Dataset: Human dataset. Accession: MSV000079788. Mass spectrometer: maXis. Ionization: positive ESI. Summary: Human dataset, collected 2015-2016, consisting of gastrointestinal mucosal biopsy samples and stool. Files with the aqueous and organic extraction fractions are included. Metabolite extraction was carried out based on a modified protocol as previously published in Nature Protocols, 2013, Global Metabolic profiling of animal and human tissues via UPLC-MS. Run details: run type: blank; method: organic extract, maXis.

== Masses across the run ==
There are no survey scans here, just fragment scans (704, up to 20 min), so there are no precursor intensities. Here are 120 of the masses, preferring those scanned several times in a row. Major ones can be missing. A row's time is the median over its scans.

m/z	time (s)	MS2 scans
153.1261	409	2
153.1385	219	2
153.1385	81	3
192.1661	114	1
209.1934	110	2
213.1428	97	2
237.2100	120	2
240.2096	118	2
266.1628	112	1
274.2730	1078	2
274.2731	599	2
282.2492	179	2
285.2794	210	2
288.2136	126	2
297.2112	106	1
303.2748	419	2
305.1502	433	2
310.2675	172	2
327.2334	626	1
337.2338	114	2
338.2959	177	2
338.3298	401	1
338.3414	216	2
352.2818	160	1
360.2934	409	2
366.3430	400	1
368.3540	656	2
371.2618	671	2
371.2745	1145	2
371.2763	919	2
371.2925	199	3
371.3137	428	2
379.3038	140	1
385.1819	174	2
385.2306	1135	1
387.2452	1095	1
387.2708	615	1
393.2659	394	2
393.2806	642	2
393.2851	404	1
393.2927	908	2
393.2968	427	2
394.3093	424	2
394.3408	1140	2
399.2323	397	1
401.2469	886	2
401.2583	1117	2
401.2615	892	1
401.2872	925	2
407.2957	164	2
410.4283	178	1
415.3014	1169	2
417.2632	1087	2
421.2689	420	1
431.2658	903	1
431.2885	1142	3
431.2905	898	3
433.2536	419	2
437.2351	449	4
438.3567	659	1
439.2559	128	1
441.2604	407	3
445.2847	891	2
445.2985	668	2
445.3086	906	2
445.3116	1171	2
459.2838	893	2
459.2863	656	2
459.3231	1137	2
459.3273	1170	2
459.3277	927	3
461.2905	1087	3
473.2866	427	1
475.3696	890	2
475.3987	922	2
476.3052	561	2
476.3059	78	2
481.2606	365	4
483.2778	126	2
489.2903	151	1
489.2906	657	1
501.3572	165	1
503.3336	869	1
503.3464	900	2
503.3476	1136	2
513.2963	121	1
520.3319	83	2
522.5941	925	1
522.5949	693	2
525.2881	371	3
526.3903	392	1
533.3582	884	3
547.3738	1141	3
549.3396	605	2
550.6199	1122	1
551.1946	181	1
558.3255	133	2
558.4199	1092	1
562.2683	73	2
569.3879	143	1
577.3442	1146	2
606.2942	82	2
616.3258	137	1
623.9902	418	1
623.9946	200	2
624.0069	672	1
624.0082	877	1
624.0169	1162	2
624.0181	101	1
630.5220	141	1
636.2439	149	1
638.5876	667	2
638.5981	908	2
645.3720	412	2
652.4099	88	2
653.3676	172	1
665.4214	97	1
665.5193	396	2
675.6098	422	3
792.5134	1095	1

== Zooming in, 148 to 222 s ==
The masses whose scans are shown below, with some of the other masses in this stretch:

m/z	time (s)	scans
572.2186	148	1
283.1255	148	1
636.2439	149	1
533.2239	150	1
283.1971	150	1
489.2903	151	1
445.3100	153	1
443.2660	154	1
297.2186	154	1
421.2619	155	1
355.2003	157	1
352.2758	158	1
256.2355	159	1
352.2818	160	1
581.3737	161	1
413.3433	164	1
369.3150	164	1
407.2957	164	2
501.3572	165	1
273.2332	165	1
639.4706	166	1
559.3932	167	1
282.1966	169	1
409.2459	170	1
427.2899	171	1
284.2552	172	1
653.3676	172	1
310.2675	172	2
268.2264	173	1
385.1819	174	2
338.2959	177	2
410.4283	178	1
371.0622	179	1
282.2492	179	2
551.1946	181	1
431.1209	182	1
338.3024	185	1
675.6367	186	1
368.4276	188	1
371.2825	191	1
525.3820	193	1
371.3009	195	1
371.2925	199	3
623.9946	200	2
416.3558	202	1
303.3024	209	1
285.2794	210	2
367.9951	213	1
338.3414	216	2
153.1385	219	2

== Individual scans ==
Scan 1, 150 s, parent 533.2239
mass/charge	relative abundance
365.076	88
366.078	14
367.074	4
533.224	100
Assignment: Level 4: C24H27F3N8O3 | [M+H]+.
Fragment ions:
367.074 C14H10F3N6O3+ loss of C10H18N2
533.224 precursor

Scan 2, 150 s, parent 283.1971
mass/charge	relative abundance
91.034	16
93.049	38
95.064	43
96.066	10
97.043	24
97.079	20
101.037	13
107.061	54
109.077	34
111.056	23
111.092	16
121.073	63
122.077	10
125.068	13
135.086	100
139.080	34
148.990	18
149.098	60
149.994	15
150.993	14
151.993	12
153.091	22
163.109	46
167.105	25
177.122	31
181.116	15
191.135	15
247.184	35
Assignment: Low-mass fragments fit 111.092 C6H11N2+, 109.077 C6H9N2+. Formula: undetermined. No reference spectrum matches.

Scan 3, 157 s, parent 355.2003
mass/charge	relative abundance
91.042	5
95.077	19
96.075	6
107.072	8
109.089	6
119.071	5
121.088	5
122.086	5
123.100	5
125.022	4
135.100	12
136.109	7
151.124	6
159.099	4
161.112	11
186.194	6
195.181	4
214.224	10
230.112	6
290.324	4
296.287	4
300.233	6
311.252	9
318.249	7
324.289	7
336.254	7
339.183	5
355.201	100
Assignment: Tentative composition C21H27N2O3+.

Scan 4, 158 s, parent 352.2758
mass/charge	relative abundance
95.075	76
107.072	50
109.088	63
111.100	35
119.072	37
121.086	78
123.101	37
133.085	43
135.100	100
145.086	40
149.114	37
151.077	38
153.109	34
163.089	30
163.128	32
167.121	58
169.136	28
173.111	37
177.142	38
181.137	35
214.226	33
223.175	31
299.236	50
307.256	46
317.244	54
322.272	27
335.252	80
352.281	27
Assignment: Neutral losses: CH3NO to 307.256. Low-mass fragments fit 135.100 C6H15O3+, 121.086 C5H13O3+. Formula: undetermined. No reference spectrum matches.

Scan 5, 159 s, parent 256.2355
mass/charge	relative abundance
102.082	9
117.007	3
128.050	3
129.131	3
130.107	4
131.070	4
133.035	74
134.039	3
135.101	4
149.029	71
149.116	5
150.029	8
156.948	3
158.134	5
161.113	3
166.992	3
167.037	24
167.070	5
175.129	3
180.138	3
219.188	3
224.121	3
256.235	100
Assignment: Formula: undetermined. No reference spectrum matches.

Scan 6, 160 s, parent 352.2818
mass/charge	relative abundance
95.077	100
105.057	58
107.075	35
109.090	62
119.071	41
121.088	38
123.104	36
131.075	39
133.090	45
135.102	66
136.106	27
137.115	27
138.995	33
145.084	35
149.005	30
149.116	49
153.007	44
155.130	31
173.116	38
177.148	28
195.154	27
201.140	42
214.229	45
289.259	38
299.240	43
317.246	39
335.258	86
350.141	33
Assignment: Neutral losses: H2O + NH3 to 317.246. Low-mass fragments fit 149.116 C7H17O3+. Formula: undetermined. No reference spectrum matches.

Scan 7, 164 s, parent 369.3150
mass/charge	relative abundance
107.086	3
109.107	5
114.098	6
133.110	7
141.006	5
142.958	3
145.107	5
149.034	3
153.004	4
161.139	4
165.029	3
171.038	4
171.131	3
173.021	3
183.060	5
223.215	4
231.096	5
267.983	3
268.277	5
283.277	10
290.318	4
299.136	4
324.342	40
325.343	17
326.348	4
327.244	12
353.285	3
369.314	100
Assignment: Low-mass fragments fit 161.139 C6H17N4O+, 145.107 C5H13N4O+, 107.086 C8H11+. Formula: undetermined. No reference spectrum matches.

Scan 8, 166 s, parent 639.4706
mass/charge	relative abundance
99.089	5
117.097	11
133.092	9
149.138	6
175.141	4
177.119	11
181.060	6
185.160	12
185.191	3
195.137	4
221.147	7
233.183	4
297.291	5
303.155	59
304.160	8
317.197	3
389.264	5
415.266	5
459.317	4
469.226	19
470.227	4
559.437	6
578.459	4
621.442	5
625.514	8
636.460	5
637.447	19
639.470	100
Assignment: Low-mass fragments fit 149.138 C5H17N4O+. Formula: undetermined. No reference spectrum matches.

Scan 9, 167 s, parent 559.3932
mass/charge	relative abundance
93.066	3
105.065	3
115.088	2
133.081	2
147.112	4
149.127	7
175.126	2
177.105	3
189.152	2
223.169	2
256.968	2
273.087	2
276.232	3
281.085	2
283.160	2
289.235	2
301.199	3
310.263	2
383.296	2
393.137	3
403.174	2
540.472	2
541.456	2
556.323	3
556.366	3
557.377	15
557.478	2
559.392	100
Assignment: Low-mass fragments fit 149.127 C6H17N2O2+, 147.112 C6H15N2O2+. Formula: undetermined. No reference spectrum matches.

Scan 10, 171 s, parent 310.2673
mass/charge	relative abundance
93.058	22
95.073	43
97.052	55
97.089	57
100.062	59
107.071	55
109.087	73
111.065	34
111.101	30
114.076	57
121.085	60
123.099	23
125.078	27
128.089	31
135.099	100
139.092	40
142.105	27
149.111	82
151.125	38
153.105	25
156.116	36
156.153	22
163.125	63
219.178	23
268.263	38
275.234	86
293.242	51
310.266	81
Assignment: Neutral losses: NH3 to 293.242. Low-mass fragments fit 121.085 C5H13O3+. Formula: undetermined. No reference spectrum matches.

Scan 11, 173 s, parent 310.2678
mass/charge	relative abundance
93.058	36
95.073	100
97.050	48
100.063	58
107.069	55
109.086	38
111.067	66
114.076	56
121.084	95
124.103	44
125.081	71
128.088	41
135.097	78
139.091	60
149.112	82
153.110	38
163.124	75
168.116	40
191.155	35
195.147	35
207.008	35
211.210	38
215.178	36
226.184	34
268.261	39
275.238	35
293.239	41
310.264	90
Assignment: Low-mass fragments fit 121.084 C5H13O3+, 107.069 C4H11O3+. Formula: undetermined. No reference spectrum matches.

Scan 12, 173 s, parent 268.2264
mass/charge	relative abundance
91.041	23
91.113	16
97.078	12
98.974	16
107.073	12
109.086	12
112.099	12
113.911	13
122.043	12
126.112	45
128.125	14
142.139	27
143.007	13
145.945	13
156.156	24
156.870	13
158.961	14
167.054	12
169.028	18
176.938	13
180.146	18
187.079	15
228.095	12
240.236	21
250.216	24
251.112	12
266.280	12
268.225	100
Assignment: Tentative composition C16H30NO2+. Some main peaks are unassigned, so the spectrum may be mixed.

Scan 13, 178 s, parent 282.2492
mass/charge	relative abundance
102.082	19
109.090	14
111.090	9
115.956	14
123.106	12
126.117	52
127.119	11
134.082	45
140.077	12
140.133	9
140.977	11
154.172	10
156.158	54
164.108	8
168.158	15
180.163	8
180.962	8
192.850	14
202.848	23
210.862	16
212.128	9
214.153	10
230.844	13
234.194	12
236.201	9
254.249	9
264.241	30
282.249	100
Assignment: Formula: undetermined. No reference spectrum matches.

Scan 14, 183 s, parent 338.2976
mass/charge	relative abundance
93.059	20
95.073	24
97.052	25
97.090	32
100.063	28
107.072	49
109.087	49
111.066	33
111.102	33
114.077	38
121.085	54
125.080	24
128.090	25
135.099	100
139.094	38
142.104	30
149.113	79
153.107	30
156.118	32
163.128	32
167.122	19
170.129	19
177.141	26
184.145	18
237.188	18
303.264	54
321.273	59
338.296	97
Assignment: Neutral losses: NH3 to 321.273. Low-mass fragments fit 121.085 C5H13O3+. Formula: undetermined. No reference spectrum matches.

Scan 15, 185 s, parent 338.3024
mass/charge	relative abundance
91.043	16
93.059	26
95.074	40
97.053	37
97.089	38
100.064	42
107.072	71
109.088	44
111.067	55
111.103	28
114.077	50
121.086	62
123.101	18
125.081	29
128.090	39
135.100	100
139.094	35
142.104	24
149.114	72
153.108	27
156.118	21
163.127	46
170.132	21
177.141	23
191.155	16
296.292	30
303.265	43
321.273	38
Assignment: Neutral losses: H2O + NH3 to 303.265, C2H2O to 296.292. Low-mass fragments fit 121.086 C5H13O3+. Formula: undetermined. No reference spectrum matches.

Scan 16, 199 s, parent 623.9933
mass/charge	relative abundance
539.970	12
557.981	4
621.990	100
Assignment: Likely inorganic or metal-containing ion. Estimated probability 0.80.

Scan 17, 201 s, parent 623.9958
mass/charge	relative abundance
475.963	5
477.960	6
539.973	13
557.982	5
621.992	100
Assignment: Likely inorganic or metal-containing ion. Estimated probability 0.80.

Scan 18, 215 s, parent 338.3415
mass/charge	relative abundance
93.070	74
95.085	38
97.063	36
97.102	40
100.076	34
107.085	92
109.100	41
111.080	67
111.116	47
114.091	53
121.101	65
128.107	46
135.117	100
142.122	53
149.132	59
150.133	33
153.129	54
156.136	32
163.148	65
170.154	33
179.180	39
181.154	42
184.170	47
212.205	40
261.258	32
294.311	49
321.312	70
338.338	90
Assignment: Tentative: FA 22:1 amide (C22H43NO, [M+H]+).
Fragment ions:
95.085 C7H11+
97.102 C7H13+
100.076 C5H10NO+
107.085 C8H11+
109.100 C8H13+
111.116 C8H15+
114.091 C6H12NO+
121.101 C9H13+
128.107 C7H14NO+
135.117 C10H15+
142.122 C8H16NO+ loss of C14H28
149.132 C11H17+
163.148 C12H19+
170.154 C10H20NO+ loss of C12H24
184.170 C11H22NO+ loss of C11H22
321.312 C22H41O+ loss of NH3
338.338 precursor

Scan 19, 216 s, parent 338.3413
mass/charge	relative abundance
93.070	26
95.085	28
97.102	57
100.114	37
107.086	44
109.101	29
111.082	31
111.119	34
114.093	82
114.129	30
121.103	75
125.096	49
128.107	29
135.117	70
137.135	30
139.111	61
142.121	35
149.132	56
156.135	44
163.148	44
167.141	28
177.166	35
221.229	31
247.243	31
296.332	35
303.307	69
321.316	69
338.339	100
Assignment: The ion is C22H44NO+.

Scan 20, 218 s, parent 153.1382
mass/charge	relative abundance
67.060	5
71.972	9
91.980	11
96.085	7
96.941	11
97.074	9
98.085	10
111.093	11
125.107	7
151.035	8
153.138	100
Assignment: The ion is C9H17N2+.

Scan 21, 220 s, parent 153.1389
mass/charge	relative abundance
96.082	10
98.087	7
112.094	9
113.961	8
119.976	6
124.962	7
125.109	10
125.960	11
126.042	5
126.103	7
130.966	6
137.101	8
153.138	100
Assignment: Tentative composition C9H17N2+.

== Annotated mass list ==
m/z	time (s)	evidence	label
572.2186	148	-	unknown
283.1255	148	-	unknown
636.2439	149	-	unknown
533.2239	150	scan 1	probably C24H27F3N8O3 [M+H]+
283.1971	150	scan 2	unknown
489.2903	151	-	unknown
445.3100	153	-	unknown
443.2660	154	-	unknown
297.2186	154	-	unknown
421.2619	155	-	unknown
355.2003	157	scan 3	tentatively C21H27N2O3+
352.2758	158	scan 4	unknown
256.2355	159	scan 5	unknown
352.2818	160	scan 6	unknown
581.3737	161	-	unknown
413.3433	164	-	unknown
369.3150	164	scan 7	unknown
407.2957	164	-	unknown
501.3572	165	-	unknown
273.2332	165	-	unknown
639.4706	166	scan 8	unknown
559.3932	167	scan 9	unknown
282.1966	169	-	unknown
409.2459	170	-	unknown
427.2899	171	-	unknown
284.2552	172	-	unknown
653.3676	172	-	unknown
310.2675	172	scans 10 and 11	unknown
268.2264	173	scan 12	tentatively C16H30NO2+ (the spectrum may be mixed)
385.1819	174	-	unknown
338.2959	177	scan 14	unknown
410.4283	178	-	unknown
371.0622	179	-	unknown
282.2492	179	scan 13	unknown
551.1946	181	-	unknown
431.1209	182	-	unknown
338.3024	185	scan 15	unknown
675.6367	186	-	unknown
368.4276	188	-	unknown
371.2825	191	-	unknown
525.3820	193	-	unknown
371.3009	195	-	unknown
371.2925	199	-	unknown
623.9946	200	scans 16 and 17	probably an inorganic or metal-containing ion
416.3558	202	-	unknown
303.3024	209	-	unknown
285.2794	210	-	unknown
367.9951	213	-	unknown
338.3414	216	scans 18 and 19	tentatively FA 22:1 amide or an isomer, C22H43NO [M+H]+, usually a lab contaminant
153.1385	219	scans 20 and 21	probably C9H17N2+